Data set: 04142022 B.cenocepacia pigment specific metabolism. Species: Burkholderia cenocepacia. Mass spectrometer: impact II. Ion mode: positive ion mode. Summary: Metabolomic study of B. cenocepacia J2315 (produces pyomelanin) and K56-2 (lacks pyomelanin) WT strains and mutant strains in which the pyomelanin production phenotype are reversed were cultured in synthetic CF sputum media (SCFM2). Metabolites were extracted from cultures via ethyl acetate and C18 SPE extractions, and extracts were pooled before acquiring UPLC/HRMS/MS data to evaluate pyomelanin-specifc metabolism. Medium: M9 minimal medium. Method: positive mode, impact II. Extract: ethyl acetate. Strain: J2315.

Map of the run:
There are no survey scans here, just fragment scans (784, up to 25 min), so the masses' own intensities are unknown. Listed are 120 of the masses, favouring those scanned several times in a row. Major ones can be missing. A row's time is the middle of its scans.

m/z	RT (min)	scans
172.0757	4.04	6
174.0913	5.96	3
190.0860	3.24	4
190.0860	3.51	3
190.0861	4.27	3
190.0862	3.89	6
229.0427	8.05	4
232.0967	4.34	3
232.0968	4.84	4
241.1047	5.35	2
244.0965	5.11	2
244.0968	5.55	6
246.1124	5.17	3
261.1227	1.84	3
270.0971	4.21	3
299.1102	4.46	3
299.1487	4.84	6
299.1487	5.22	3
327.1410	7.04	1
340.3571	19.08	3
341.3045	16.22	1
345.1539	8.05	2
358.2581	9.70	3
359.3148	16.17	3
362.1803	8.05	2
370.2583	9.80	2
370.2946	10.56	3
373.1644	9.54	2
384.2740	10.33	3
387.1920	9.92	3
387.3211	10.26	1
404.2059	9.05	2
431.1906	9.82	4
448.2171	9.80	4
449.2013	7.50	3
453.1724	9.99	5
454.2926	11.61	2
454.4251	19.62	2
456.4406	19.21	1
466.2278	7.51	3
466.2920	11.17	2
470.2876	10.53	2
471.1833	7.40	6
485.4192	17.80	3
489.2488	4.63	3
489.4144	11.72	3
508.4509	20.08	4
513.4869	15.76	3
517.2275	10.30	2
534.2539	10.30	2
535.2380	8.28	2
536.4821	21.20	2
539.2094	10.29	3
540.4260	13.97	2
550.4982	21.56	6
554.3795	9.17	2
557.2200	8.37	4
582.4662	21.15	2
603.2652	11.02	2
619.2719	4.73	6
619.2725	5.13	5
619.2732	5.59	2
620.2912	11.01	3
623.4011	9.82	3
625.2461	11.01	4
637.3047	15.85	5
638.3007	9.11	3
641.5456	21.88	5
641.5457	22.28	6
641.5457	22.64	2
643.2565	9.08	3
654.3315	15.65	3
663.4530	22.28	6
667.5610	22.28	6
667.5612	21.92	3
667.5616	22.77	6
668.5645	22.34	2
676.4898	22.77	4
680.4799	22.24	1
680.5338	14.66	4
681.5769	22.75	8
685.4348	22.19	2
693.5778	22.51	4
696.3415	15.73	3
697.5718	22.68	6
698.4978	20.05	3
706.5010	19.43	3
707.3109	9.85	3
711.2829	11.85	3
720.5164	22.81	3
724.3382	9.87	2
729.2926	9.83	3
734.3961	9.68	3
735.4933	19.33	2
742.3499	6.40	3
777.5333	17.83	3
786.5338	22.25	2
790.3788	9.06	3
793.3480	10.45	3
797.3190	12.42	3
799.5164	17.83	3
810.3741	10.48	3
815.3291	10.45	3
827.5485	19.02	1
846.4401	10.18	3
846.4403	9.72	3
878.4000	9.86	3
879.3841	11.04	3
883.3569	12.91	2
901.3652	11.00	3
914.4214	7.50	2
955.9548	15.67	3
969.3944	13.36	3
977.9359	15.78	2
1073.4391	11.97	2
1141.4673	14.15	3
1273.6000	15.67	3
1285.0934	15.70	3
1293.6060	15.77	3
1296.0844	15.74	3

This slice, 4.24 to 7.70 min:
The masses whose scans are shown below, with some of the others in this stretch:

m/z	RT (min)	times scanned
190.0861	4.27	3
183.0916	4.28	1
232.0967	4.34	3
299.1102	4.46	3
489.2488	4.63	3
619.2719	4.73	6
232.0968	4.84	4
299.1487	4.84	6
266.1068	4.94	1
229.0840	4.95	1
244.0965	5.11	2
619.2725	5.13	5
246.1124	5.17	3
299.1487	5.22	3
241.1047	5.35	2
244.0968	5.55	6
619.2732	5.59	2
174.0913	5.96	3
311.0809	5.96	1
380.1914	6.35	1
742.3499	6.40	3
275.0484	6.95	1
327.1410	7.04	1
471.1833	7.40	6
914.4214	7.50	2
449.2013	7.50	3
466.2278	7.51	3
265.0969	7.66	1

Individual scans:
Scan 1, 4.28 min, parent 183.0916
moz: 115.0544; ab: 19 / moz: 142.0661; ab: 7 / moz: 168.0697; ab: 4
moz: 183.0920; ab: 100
The ion is C12H11N2+. Class: Harmala alkaloids.
Fragment ions:
- 115.0544 = C9H7+ loss of C3H4N2
- 142.0661 = C10H8N+ loss of C2H3N
- 168.0697 = C11H8N2+•
- 183.0920 = C12H11N2+ precursor

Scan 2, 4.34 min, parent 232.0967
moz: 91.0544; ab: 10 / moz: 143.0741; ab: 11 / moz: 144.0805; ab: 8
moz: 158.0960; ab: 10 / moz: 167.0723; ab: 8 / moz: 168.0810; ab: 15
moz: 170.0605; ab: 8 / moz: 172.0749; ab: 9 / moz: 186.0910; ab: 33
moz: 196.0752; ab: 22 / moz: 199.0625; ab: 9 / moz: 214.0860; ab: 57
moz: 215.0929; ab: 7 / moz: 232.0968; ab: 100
Ion C13H14NO3+, likely [M+H]+ of C13H13NO3; structure open.
Fragment ions:
- 91.0544 = C7H7+
- 143.0741 = C10H9N+•
- 144.0805 = C10H10N+ loss of C3H4O3
- 158.0960 = C11H12N+ loss of C2H2O3
- 167.0723 = C12H9N+•
- 168.0810 = C12H10N+ loss of CH2O2 + H2O
- 170.0605 = C11H8NO+ loss of C2H6O2
- 172.0749 = C11H10NO+ loss of C2H4O2
- 186.0910 = C12H12NO+ loss of CH2O2
- 196.0752 = C13H10NO+ loss of 2 H2O
- 199.0625 = C12H9NO2+•
- 214.0860 = C13H12NO2+ loss of H2O
- 232.0968 = C13H14NO3+ precursor

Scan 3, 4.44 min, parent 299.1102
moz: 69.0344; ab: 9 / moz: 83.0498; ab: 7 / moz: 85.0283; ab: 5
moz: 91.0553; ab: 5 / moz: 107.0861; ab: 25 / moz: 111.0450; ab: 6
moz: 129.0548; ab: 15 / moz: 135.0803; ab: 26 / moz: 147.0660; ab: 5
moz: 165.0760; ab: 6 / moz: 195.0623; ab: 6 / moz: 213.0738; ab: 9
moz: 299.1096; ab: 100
Ion C12H20NaO7+, likely [M+Na]+ of C12H20O7; structure open.
Fragment ions:
- 69.0344 = C4H5O+
- 83.0498 = C5H7O+
- 85.0283 = C4H5O2+
- 91.0553 = C7H7+
- 107.0861 = C8H11+
- 111.0450 = C6H7O2+
- 129.0548 = C6H9O3+
- 135.0803 = C9H11O+
- 147.0660 = C6H11O4+
- 165.0760 = C6H13O5+
- 195.0623 = C8H12NaO4+
- 213.0738 = C8H14NaO5+ loss of C4H6O2
- 299.1096 = C12H20NaO7+ precursor
Possible structures for C12H20O7 [M+Na]+ (probability):
- 3R-[3R-(3R-Hydroxybutyryloxy)-butyryloxy)buteric acid, CC(O)CC(=O)OC(C)CC(=O)OC(C)CC(=O)O (0.49)
- other (0.51)

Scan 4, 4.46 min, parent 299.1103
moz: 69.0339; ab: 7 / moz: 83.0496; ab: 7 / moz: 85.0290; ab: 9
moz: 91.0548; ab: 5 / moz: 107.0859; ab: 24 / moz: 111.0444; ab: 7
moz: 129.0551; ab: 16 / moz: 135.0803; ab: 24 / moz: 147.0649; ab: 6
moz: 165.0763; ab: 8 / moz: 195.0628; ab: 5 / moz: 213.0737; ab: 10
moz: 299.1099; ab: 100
Ion C12H20NaO7+, likely [M+Na]+ of C12H20O7; structure open.
Fragment ions:
- 69.0339 = C4H5O+
- 83.0496 = C5H7O+
- 85.0290 = C4H5O2+
- 91.0548 = C7H7+
- 107.0859 = C8H11+
- 111.0444 = C6H7O2+
- 129.0551 = C6H9O3+
- 135.0803 = C9H11O+
- 147.0649 = C6H11O4+
- 165.0763 = C6H13O5+
- 195.0628 = C8H12NaO4+
- 213.0737 = C8H14NaO5+ loss of C4H6O2
- 299.1099 = C12H20NaO7+ precursor
Possible structures for C12H20O7 [M+Na]+ (probability):
- 3R-[3R-(3R-Hydroxybutyryloxy)-butyryloxy)buteric acid, CC(O)CC(=O)OC(C)CC(=O)OC(C)CC(=O)O (0.49)
- other (0.51)

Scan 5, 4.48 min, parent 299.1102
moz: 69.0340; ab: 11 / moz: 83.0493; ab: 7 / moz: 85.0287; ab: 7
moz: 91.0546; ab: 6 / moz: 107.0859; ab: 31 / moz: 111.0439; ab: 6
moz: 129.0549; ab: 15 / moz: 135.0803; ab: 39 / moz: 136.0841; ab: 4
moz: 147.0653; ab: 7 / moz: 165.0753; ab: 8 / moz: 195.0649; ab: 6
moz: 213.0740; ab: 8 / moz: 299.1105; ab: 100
Ion C12H20NaO7+, likely [M+Na]+ of C12H20O7; structure open.
Fragment ions:
- 69.0340 = C4H5O+
- 83.0493 = C5H7O+
- 85.0287 = C4H5O2+
- 91.0546 = C7H7+
- 107.0859 = C8H11+
- 111.0439 = C6H7O2+
- 129.0549 = C6H9O3+
- 135.0803 = C9H11O+
- 147.0653 = C6H11O4+
- 165.0753 = C6H13O5+
- 195.0649 = C10H11O4+
- 213.0740 = C8H14NaO5+ loss of C4H6O2
- 299.1105 = C12H20NaO7+ precursor
Possible structures for C12H20O7 [M+Na]+ (probability):
- 3R-[3R-(3R-Hydroxybutyryloxy)-butyryloxy)buteric acid, CC(O)CC(=O)OC(C)CC(=O)OC(C)CC(=O)O (0.49)
- other (0.51)

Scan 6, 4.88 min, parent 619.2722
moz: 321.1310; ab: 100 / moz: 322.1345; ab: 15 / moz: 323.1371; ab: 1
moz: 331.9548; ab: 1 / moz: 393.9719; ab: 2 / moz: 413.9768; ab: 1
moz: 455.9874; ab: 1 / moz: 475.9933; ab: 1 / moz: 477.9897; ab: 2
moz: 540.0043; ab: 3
The ion is C30H44NaO12+.
Fragment ions:
- 321.1310 = C15H22NaO6+

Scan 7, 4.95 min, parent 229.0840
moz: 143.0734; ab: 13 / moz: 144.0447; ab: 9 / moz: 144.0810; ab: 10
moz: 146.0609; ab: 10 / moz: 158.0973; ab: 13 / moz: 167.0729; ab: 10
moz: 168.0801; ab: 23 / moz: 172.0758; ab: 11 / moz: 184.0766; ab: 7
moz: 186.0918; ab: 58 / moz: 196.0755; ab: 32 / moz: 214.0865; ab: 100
Unknown.

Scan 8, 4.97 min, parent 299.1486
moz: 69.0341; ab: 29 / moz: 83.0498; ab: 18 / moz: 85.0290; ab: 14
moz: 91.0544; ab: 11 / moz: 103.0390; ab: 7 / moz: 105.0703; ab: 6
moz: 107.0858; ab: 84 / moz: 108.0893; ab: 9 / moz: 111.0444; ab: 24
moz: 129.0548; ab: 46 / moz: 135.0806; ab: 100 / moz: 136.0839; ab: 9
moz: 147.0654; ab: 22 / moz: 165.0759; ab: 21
Ion C15H23O6+, likely [M+H]+ of C15H22O6; structure open.
Fragment ions:
- 69.0341 = C4H5O+
- 83.0498 = C5H7O+
- 85.0290 = C4H5O2+
- 91.0544 = C7H7+
- 103.0390 = C4H7O3+
- 105.0703 = C8H9+
- 107.0858 = C8H11+
- 111.0444 = C6H7O2+
- 129.0548 = C6H9O3+
- 135.0806 = C9H11O+
- 147.0654 = C6H11O4+
- 165.0759 = C6H13O5+
Possible structures for C15H22O6 [M+H]+ (probability):
- Cc1ccc(C2OCC(O)C(C(O)C(O)CO)O2)cc1C (0.14)
- Cc1ccc(C2OC(CO)C(O)C(C(O)CO)O2)cc1C (0.11)
- Cc1ccc(C2OCC(O)C(C(O)C(O)CO)O2)c(C)c1 (0.05)
- other (0.70)

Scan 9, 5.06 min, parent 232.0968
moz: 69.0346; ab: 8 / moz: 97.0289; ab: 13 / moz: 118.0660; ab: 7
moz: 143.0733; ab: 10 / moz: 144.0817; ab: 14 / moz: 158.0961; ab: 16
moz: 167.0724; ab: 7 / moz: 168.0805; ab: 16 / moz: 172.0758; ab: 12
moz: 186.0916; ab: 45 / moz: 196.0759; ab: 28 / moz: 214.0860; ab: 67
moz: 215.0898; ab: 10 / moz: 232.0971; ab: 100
Ion C13H14NO3+, likely [M+H]+ of C13H13NO3; structure open.
Fragment ions:
- 69.0346 = C4H5O+
- 97.0289 = C5H5O2+
- 118.0660 = C8H8N+
- 143.0733 = C10H9N+•
- 144.0817 = C10H10N+ loss of C3H4O3
- 158.0961 = C11H12N+ loss of C2H2O3
- 167.0724 = C12H9N+•
- 168.0805 = C12H10N+ loss of CH2O2 + H2O
- 172.0758 = C11H10NO+ loss of C2H4O2
- 186.0916 = C12H12NO+ loss of CH2O2
- 196.0759 = C13H10NO+ loss of 2 H2O
- 214.0860 = C13H12NO2+ loss of H2O
- 232.0971 = C13H14NO3+ precursor

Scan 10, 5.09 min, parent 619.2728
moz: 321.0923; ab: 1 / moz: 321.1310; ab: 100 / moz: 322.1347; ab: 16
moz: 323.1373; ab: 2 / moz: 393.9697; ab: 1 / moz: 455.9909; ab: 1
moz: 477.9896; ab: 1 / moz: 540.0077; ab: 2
Best ion formula, uncertain: C30H44NaO12+. A better scan would help confirm this.
Fragment ions:
- 321.1310 = C15H22NaO6+

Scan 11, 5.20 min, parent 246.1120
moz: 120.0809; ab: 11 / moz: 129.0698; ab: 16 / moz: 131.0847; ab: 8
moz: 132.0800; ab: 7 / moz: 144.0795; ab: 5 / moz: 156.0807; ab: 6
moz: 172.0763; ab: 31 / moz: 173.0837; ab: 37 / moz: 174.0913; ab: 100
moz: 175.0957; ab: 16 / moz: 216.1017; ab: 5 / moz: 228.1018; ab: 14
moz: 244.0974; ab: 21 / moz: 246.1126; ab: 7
The ion is C14H16NO3+.
Fragment ions:
- 120.0809 = C8H10N+
- 129.0698 = C10H9+
- 131.0847 = C10H11+
- 132.0800 = C9H10N+
- 156.0807 = C11H10N+ loss of C3H6O3
- 172.0763 = C11H10NO+ loss of C3H6O2
- 173.0837 = C11H11NO+•
- 174.0913 = C11H12NO+ loss of C3H4O2
- 216.1017 = C13H14NO2+ loss of CH2O
- 228.1018 = C14H14NO2+ loss of H2O
- 246.1126 = C14H16NO3+ precursor

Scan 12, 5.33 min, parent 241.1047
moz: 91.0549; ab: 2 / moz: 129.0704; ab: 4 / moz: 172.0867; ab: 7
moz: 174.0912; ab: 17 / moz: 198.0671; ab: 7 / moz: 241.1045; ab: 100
Low-mass fragments fit 172.0867 C10H10N3+, 129.0704 C10H9+, 91.0549 C7H7+.

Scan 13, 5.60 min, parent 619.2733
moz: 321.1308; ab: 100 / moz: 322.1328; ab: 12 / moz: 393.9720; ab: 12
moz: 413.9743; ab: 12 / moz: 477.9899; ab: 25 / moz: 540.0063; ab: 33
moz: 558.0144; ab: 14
The ion is C30H44NaO12+.

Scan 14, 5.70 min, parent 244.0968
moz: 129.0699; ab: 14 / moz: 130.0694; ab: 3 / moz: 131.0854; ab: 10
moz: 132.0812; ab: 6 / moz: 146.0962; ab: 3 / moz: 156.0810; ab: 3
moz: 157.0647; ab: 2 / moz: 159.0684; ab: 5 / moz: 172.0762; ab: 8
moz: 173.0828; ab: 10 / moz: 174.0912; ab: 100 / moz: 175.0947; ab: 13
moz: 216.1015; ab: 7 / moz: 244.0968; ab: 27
The ion is C14H14NO3+.
Fragment ions:
- 129.0699 = C10H9+
- 131.0854 = C10H11+
- 132.0812 = C9H10N+
- 172.0762 = C11H10NO+ loss of C3H4O2
- 174.0912 = C11H12NO+ loss of C3H2O2
- 216.1015 = C13H14NO2+ loss of CO
- 244.0968 = C14H14NO3+ precursor

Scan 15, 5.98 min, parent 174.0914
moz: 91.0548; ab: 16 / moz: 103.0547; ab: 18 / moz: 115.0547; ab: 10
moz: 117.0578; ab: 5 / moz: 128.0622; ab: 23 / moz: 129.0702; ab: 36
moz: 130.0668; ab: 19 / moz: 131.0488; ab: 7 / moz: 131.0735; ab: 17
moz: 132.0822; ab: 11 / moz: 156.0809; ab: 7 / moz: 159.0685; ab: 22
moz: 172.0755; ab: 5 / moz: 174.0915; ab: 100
The ion is C11H12NO+.
Fragment ions:
- 91.0548 = C7H7+ loss of C4H5NO
- 103.0547 = C8H7+ loss of C3H5NO
- 115.0547 = C9H7+ loss of C2H5NO
- 117.0578 = C8H7N+•
- 128.0622 = C10H8+•
- 129.0702 = C10H9+ loss of CH3NO
- 131.0488 = C9H7O+ loss of C2H5N
- 131.0735 = C9H9N+•
- 132.0822 = C9H10N+ loss of C2H2O
- 156.0809 = C11H10N+ loss of H2O
- 159.0685 = C10H9NO+•
- 174.0915 = C11H12NO+ precursor

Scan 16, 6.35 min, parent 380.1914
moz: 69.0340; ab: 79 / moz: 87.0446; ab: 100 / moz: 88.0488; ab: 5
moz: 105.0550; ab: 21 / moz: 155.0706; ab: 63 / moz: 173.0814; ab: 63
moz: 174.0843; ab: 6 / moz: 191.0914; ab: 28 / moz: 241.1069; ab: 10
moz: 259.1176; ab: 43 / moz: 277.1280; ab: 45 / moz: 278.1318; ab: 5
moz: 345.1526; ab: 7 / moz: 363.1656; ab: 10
[M+NH4]+ of C16H26O9, probably CC(O)CC(=O)OC(C)CC(=O)OC(C)CC(=O)OC(C)CC(=O)O. Class: Carboxylic acids and derivatives.
Fragment ions:
- 69.0340 = C4H5O+
- 87.0446 = C4H7O2+
- 105.0550 = C4H9O3+
- 155.0706 = C8H11O3+
- 173.0814 = C8H13O4+
- 191.0914 = C8H15O5+
- 259.1176 = C12H19O6+
- 277.1280 = C12H21O7+
- 363.1656 = C16H27O9+ loss of NH3
Possible structures for C16H26O9 [M+NH4]+ (probability):
- CC(O)CC(=O)OC(C)CC(=O)OC(C)CC(=O)OC(C)CC(=O)O (0.77)
- other (0.23)

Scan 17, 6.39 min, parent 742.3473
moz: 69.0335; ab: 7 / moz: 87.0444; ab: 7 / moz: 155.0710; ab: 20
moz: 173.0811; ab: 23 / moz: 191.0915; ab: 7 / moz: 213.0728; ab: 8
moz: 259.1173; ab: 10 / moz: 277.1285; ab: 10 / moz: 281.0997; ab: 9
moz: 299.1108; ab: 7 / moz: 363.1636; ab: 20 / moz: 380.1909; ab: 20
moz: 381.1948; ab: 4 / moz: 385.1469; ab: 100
[2M+NH4]+ of C16H26O9, probably CC(O)CC(=O)OC(C)CC(=O)OC(C)CC(=O)OC(C)CC(=O)O. This ion alone may not settle the call.
Fragment ions:
- 69.0335 = C4H5O+
- 87.0444 = C4H7O2+
- 155.0710 = C8H11O3+
- 173.0811 = C8H13O4+
- 191.0915 = C8H15O5+
- 259.1173 = C12H19O6+
- 277.1285 = C12H21O7+
- 363.1636 = C16H27O9+
- 380.1909 = C16H30NO9+

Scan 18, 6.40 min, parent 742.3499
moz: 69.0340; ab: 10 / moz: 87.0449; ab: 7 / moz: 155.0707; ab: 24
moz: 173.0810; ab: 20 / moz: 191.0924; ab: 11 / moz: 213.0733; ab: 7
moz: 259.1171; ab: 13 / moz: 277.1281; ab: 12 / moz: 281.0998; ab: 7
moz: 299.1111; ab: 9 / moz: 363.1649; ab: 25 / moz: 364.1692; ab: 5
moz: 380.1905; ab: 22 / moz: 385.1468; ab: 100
Best ion formula, uncertain: C32H56NO18+. This ion alone may not settle the call.
Fragment ions:
- 69.0340 = C4H5O+
- 87.0449 = C4H7O2+
- 155.0707 = C8H11O3+
- 173.0810 = C8H13O4+
- 191.0924 = C8H15O5+
- 259.1171 = C12H19O6+
- 277.1281 = C12H21O7+
- 363.1649 = C16H27O9+
- 380.1905 = C16H30NO9+

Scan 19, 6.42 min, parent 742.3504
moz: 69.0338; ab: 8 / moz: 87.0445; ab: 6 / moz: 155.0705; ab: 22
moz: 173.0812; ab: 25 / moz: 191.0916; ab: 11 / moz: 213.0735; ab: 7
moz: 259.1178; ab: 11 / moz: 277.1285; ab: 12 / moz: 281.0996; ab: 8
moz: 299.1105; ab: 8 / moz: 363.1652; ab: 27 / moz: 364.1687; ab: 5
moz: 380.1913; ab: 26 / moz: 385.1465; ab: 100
Best ion formula, uncertain: C32H56NO18+. This ion alone may not settle the call.
Fragment ions:
- 69.0338 = C4H5O+
- 87.0445 = C4H7O2+
- 155.0705 = C8H11O3+
- 173.0812 = C8H13O4+
- 191.0916 = C8H15O5+
- 259.1178 = C12H19O6+
- 277.1285 = C12H21O7+
- 363.1652 = C16H27O9+
- 380.1913 = C16H30NO9+

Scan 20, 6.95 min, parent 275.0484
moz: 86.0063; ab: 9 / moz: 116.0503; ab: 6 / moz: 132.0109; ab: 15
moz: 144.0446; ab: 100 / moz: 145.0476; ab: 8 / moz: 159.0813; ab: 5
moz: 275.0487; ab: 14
Ion C13H11N2O3S+, likely [M+H]+ of C13H10N2O3S; structure open.
Fragment ions:
- 86.0063 = C3H4NS+
- 116.0503 = C8H6N+
- 132.0109 = C4H6NO2S+
- 144.0446 = C9H6NO+
- 159.0813 = C11H11O+
- 275.0487 = C13H11N2O3S+ precursor
Possible structures for C13H10N2O3S [M+H]+ (probability):
- Indolokine A4, O=C(C1=NC(C(=O)O)CS1)c1c[nH]c2ccccc12 (0.49)
- other (0.51)

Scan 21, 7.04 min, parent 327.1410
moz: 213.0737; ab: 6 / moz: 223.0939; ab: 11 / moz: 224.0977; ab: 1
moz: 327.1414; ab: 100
Ion C14H24NaO7+, likely [M+Na]+ of C14H24O7; structure open.
Fragment ions:
- 213.0737 = C8H14NaO5+
- 223.0939 = C10H16NaO4+
- 327.1414 = C14H24NaO7+ precursor
Possible structures for C14H24O7 [M+Na]+ (probability):
- CCOC(=O)CC(C)OC(=O)CC(C)OC(=O)CC(C)O (0.21)
- other (0.79)

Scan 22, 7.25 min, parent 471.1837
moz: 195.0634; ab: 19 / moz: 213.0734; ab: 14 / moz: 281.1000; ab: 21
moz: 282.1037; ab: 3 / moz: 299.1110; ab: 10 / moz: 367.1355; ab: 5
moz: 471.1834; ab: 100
[M+Na]+ of C20H32O11, probably CC(O)CC(=O)OC(C)CC(=O)OC(C)CC(=O)OC(C)CC(=O)OC(C)CC(=O)O. Class: Carboxylic acids and derivatives.
Fragment ions:
- 195.0634 = C8H12NaO4+
- 213.0734 = C8H14NaO5+
- 281.1000 = C12H18NaO6+
- 299.1110 = C12H20NaO7+
- 367.1355 = C16H24NaO8+
- 471.1834 = C20H32NaO11+ precursor
Possible structures for C20H32O11 [M+Na]+ (probability):
- CC(O)CC(=O)OC(C)CC(=O)OC(C)CC(=O)OC(C)CC(=O)OC(C)CC(=O)O (0.77)
- other (0.23)

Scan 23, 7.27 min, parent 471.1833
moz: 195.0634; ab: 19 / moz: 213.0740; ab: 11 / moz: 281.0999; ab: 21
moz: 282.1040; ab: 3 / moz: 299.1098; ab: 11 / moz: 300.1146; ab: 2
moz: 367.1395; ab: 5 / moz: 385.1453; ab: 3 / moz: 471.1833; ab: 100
[M+Na]+ of C20H32O11, probably CC(O)CC(=O)OC(C)CC(=O)OC(C)CC(=O)OC(C)CC(=O)OC(C)CC(=O)O. Class: Carboxylic acids and derivatives.
Fragment ions:
- 195.0634 = C8H12NaO4+
- 213.0740 = C8H14NaO5+
- 281.0999 = C12H18NaO6+
- 299.1098 = C12H20NaO7+
- 385.1453 = C16H26NaO9+ loss of C4H6O2
- 471.1833 = C20H32NaO11+ precursor
Possible structures for C20H32O11 [M+Na]+ (probability):
- CC(O)CC(=O)OC(C)CC(=O)OC(C)CC(=O)OC(C)CC(=O)OC(C)CC(=O)O (0.78)
- other (0.22)

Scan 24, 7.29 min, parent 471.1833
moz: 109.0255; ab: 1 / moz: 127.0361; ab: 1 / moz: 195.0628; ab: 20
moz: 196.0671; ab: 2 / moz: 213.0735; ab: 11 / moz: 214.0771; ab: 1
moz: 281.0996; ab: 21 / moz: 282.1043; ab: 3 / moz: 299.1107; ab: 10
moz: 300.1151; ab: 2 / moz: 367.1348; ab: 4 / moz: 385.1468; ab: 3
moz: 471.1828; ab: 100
[M+Na]+ of C20H32O11, probably CC(O)CC(=O)OC(C)CC(=O)OC(C)CC(=O)OC(C)CC(=O)OC(C)CC(=O)O. Class: Carboxylic acids and derivatives.
Fragment ions:
- 109.0255 = C4H6NaO2+
- 127.0361 = C4H8NaO3+
- 195.0628 = C8H12NaO4+
- 213.0735 = C8H14NaO5+
- 281.0996 = C12H18NaO6+
- 299.1107 = C12H20NaO7+
- 367.1348 = C16H24NaO8+
- 385.1468 = C16H26NaO9+ loss of C4H6O2
- 471.1828 = C20H32NaO11+ precursor
Possible structures for C20H32O11 [M+Na]+ (probability):
- CC(O)CC(=O)OC(C)CC(=O)OC(C)CC(=O)OC(C)CC(=O)OC(C)CC(=O)O (0.78)
- other (0.22)

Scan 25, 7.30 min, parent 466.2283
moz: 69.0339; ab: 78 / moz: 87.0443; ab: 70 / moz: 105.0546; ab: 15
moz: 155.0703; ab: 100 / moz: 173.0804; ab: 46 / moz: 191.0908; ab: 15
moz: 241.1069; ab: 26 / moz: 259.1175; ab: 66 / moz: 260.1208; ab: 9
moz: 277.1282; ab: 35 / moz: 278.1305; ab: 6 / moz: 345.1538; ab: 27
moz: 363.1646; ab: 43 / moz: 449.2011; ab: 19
[M+NH4]+ of C20H32O11, probably CC(O)CC(=O)OC(C)CC(=O)OC(C)CC(=O)OC(C)CC(=O)OC(C)CC(=O)O.
Fragment ions:
- 69.0339 = C4H5O+
- 87.0443 = C4H7O2+
- 105.0546 = C4H9O3+
- 155.0703 = C8H11O3+
- 173.0804 = C8H13O4+
- 191.0908 = C8H15O5+
- 241.1069 = C12H17O5+
- 259.1175 = C12H19O6+
- 277.1282 = C12H21O7+
- 345.1538 = C16H25O8+
- 363.1646 = C16H27O9+
- 449.2011 = C20H33O11+ loss of NH3
Possible structures for C20H32O11 [M+NH4]+ (probability):
- CC(O)CC(=O)OC(C)CC(=O)OC(C)CC(=O)OC(C)CC(=O)OC(C)CC(=O)O (0.72)
- other (0.28)

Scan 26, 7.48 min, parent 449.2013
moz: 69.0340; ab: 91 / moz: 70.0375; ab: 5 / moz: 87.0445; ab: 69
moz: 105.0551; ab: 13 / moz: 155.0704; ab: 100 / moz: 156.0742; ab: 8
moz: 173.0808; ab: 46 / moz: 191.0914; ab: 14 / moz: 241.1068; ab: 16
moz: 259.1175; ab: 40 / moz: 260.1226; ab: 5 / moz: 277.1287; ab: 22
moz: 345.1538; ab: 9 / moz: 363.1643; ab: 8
Appears at about the same time as scan 25, and the two masses fit one molecule, C20H32O11, as [M+NH4]+ there and [M+H]+ here. That would make the ion C20H33O11+.
Fragment ions:
- 69.0340 = C4H5O+
- 87.0445 = C4H7O2+
- 105.0551 = C4H9O3+
- 155.0704 = C8H11O3+
- 173.0808 = C8H13O4+
- 191.0914 = C8H15O5+
- 241.1068 = C12H17O5+
- 259.1175 = C12H19O6+
- 277.1287 = C12H21O7+
- 345.1538 = C16H25O8+
- 363.1643 = C16H27O9+ loss of C4H6O2
Possible structures (probability):
- CC(O)CC(=O)OC(C)CC(=O)OC(C)CC(=O)OC(C)CC(=O)OC(C)CC(=O)O as [M+H]+ (0.51)
- CC(O)CC(=O)OC(C)CC(=O)OCC(OC(=O)CC(C)OC(=O)CC(C)O)C(O)CO as [M+H-H2O]+ (0.06)
- CC(O)CC(=O)OC(C)CC(=O)OCC(O)C(O)COC(=O)CC(C)OC(=O)CC(C)O as [M+H-H2O]+ (0.05)
- CC(O)CC(=O)OC(C)CC(=O)OC(CO)C(CO)OC(=O)CC(C)OC(=O)CC(C)O as [M+H-H2O]+ (0.05)
- CC(O)CC(=O)OCC(OC(=O)CC(C)O)C(COC(=O)CC(C)O)OC(=O)CC(C)O as [M+H-H2O]+ (0.04)
- other (0.29)

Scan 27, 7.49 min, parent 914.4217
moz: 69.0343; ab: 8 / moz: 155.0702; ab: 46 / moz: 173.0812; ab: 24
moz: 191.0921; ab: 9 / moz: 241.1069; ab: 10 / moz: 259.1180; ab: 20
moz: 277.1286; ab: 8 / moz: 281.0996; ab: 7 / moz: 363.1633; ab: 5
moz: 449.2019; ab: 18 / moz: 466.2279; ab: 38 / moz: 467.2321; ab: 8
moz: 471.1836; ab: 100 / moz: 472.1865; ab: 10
Comes out with scan 25, and the two masses fit one molecule, C20H32O11, as [M+NH4]+ there and [2M+NH4]+ here. The ion is then C40H68NO22+.
Fragment ions:
- 69.0343 = C4H5O+
- 155.0702 = C8H11O3+
- 173.0812 = C8H13O4+
- 191.0921 = C8H15O5+
- 241.1069 = C12H17O5+
- 259.1180 = C12H19O6+
- 277.1286 = C12H21O7+
- 449.2019 = C20H33O11+
- 466.2279 = C20H36NO11+

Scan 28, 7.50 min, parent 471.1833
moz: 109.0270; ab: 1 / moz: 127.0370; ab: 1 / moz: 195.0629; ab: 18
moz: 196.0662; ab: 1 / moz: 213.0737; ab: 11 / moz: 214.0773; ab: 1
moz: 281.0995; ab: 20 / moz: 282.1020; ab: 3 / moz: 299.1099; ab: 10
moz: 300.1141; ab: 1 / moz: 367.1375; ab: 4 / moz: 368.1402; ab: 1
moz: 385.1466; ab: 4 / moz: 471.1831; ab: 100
[M+Na]+ of C20H32O11, probably CC(O)CC(=O)OC(C)CC(=O)OC(C)CC(=O)OC(C)CC(=O)OC(C)CC(=O)O. Class: Carboxylic acids and derivatives.
Fragment ions:
- 109.0270 = C4H6NaO2+
- 127.0370 = C4H8NaO3+
- 195.0629 = C8H12NaO4+
- 213.0737 = C8H14NaO5+
- 281.0995 = C12H18NaO6+
- 299.1099 = C12H20NaO7+
- 385.1466 = C16H26NaO9+ loss of C4H6O2
- 471.1831 = C20H32NaO11+ precursor
Possible structures for C20H32O11 [M+Na]+ (probability):
- CC(O)CC(=O)OC(C)CC(=O)OC(C)CC(=O)OC(C)CC(=O)OC(C)CC(=O)O (0.78)
- other (0.22)

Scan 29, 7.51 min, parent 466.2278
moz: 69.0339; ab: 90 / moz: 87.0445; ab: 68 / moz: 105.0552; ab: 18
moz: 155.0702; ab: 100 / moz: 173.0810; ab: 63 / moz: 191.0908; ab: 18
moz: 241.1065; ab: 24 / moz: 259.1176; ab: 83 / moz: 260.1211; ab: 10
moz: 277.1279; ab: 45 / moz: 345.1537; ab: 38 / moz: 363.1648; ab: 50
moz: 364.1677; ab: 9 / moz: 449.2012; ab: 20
[M+NH4]+ of C20H32O11, probably CC(O)CC(=O)OC(C)CC(=O)OC(C)CC(=O)OC(C)CC(=O)OC(C)CC(=O)O. Class: Carboxylic acids and derivatives.
Fragment ions:
- 69.0339 = C4H5O+
- 87.0445 = C4H7O2+
- 105.0552 = C4H9O3+
- 155.0702 = C8H11O3+
- 173.0810 = C8H13O4+
- 191.0908 = C8H15O5+
- 241.1065 = C12H17O5+
- 259.1176 = C12H19O6+
- 277.1279 = C12H21O7+
- 345.1537 = C16H25O8+
- 363.1648 = C16H27O9+
- 449.2012 = C20H33O11+ loss of NH3
Possible structures for C20H32O11 [M+NH4]+ (probability):
- CC(O)CC(=O)OC(C)CC(=O)OC(C)CC(=O)OC(C)CC(=O)OC(C)CC(=O)O (0.71)
- other (0.29)

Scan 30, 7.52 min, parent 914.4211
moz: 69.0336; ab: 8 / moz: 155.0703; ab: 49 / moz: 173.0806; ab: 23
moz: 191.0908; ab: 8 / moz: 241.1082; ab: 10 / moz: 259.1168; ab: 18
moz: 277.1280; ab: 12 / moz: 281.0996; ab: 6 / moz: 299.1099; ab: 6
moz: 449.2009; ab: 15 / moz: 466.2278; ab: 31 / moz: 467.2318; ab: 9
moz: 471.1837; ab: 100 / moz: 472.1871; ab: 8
This mass peaks at the same time as that of scan 25, and the two masses fit one molecule, C20H32O11, as [M+NH4]+ there and [2M+NH4]+ here. [2M+NH4]+ of C20H32O11; best candidate, uncertain: CC(O)CC(=O)OC(C)CC(=O)OC(C)CC(=O)OC(C)CC(=O)OC(C)CC(=O)O. Class: Carboxylic acids and derivatives. This ion alone may not settle the call.
Fragment ions:
- 69.0336 = C4H5O+
- 155.0703 = C8H11O3+
- 173.0806 = C8H13O4+
- 191.0908 = C8H15O5+
- 241.1082 = C12H17O5+
- 259.1168 = C12H19O6+
- 277.1280 = C12H21O7+
- 449.2009 = C20H33O11+
- 466.2278 = C20H36NO11+

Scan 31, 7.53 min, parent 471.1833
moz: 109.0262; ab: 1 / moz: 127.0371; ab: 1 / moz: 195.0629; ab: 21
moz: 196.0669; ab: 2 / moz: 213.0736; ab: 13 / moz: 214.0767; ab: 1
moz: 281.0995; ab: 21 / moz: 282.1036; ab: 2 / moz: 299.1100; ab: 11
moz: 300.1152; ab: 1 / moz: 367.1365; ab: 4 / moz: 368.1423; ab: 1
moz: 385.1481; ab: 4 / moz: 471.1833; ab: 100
[M+Na]+ of C20H32O11, probably CC(O)CC(=O)OC(C)CC(=O)OC(C)CC(=O)OC(C)CC(=O)OC(C)CC(=O)O.
Fragment ions:
- 109.0262 = C4H6NaO2+
- 127.0371 = C4H8NaO3+
- 195.0629 = C8H12NaO4+
- 213.0736 = C8H14NaO5+
- 281.0995 = C12H18NaO6+
- 299.1100 = C12H20NaO7+
- 367.1365 = C16H24NaO8+
- 471.1833 = C20H32NaO11+ precursor
Possible structures for C20H32O11 [M+Na]+ (probability):
- CC(O)CC(=O)OC(C)CC(=O)OC(C)CC(=O)OC(C)CC(=O)OC(C)CC(=O)O (0.78)
- other (0.22)

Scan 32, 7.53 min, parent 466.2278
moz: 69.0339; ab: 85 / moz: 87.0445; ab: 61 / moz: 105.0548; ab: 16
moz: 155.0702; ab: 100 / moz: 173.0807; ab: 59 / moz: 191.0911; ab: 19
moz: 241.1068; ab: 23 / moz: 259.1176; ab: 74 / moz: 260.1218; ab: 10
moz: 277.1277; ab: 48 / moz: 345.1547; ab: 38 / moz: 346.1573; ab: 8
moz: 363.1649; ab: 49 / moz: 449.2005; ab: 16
[M+NH4]+ of C20H32O11, probably CC(O)CC(=O)OC(C)CC(=O)OC(C)CC(=O)OC(C)CC(=O)OC(C)CC(=O)O. Class: Carboxylic acids and derivatives.
Fragment ions:
- 69.0339 = C4H5O+
- 87.0445 = C4H7O2+
- 105.0548 = C4H9O3+
- 155.0702 = C8H11O3+
- 173.0807 = C8H13O4+
- 191.0911 = C8H15O5+
- 241.1068 = C12H17O5+
- 259.1176 = C12H19O6+
- 277.1277 = C12H21O7+
- 345.1547 = C16H25O8+
- 363.1649 = C16H27O9+
- 449.2005 = C20H33O11+ loss of NH3
Possible structures for C20H32O11 [M+NH4]+ (probability):
- CC(O)CC(=O)OC(C)CC(=O)OC(C)CC(=O)OC(C)CC(=O)OC(C)CC(=O)O (0.71)
- other (0.29)

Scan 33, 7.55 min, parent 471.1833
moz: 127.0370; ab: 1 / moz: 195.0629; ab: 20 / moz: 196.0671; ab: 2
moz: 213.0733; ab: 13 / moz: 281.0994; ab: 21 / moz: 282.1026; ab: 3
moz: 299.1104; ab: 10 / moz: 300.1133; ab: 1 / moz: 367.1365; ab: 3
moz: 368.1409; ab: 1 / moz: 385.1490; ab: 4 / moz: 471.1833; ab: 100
[M+Na]+ of C20H32O11, probably CC(O)CC(=O)OC(C)CC(=O)OC(C)CC(=O)OC(C)CC(=O)OC(C)CC(=O)O. Class: Carboxylic acids and derivatives.
Fragment ions:
- 127.0370 = C4H8NaO3+
- 195.0629 = C8H12NaO4+
- 213.0733 = C8H14NaO5+
- 281.0994 = C12H18NaO6+
- 299.1104 = C12H20NaO7+
- 367.1365 = C16H24NaO8+
- 471.1833 = C20H32NaO11+ precursor
Possible structures for C20H32O11 [M+Na]+ (probability):
- CC(O)CC(=O)OC(C)CC(=O)OC(C)CC(=O)OC(C)CC(=O)OC(C)CC(=O)O (0.78)
- other (0.22)

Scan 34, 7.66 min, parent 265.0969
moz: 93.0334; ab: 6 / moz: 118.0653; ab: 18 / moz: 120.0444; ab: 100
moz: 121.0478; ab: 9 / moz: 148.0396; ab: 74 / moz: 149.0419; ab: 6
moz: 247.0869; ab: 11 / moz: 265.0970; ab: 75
Ion C16H13N2O2+, likely [M+H]+ of C16H12N2O2; structure open.
Fragment ions:
- 93.0334 = C6H5O+
- 118.0653 = C8H8N+
- 120.0444 = C7H6NO+
- 148.0396 = C8H6NO2+
- 247.0869 = C16H11N2O+ loss of H2O
- 265.0970 = C16H13N2O2+ precursor
Possible structures for C16H12N2O2 [M+H]+ (probability):
- O=C1Nc2ccccc2C(=O)N2c3ccccc3CC12 (0.45)
- 2-hydroxy-2-(1H-indol-3-yl)-1H-indol-3-one, O=C1c2ccccc2NC1(O)c1c[nH]c2ccccc12 (0.04)
- other (0.51)

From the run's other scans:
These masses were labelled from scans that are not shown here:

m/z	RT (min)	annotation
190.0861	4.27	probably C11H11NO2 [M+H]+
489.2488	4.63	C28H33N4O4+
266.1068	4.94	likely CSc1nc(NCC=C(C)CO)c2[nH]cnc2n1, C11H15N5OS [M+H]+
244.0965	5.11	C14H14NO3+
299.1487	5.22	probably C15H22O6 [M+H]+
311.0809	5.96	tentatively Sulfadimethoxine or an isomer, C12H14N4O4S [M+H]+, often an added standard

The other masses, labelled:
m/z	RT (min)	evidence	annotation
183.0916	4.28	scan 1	C12H11N2+
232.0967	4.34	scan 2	probably C13H13NO3 [M+H]+
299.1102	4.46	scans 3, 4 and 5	probably C12H20O7 [M+Na]+
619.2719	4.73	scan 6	C30H44NaO12+
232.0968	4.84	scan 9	probably C13H13NO3 [M+H]+
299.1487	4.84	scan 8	probably C15H22O6 [M+H]+
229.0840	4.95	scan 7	no label
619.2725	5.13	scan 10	tentatively C30H44NaO12+
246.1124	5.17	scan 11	C14H16NO3+
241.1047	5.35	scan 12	no label
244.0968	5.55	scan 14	C14H14NO3+
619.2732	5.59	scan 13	probably C30H44NaO12+
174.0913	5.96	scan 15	C11H12NO+
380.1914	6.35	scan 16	likely CC(O)CC(=O)OC(C)CC(=O)OC(C)CC(=O)OC(C)CC(=O)O, C16H26O9 [M+NH4]+
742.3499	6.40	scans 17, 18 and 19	likely CC(O)CC(=O)OC(C)CC(=O)OC(C)CC(=O)OC(C)CC(=O)O, C16H26O9 [2M+NH4]+
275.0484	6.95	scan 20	probably C13H10N2O3S [M+H]+
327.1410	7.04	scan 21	probably C14H24O7 [M+Na]+
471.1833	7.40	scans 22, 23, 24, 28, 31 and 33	likely CC(O)CC(=O)OC(C)CC(=O)OC(C)CC(=O)OC(C)CC(=O)OC(C)CC(=O)O, C20H32O11 [M+Na]+
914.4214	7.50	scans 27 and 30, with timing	probably [2M+NH4]+ of the molecule that gives 466.2278 (C20H32O11)
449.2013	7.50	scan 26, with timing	probably [M+H]+ of the molecule that gives 466.2278 (C20H32O11)
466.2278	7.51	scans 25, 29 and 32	likely CC(O)CC(=O)OC(C)CC(=O)OC(C)CC(=O)OC(C)CC(=O)OC(C)CC(=O)O, C20H32O11 [M+NH4]+
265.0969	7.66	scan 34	probably C16H12N2O2 [M+H]+

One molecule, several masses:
- At 7.51 min, 3 masses probably come from one molecule, likely CC(O)CC(=O)OC(C)CC(=O)OC(C)CC(=O)OC(C)CC(=O)OC(C)CC(=O)O (C20H32O11): 466.2278 [M+NH4]+, 449.2013 [M+H]+ and 914.4214 [2M+NH4]+.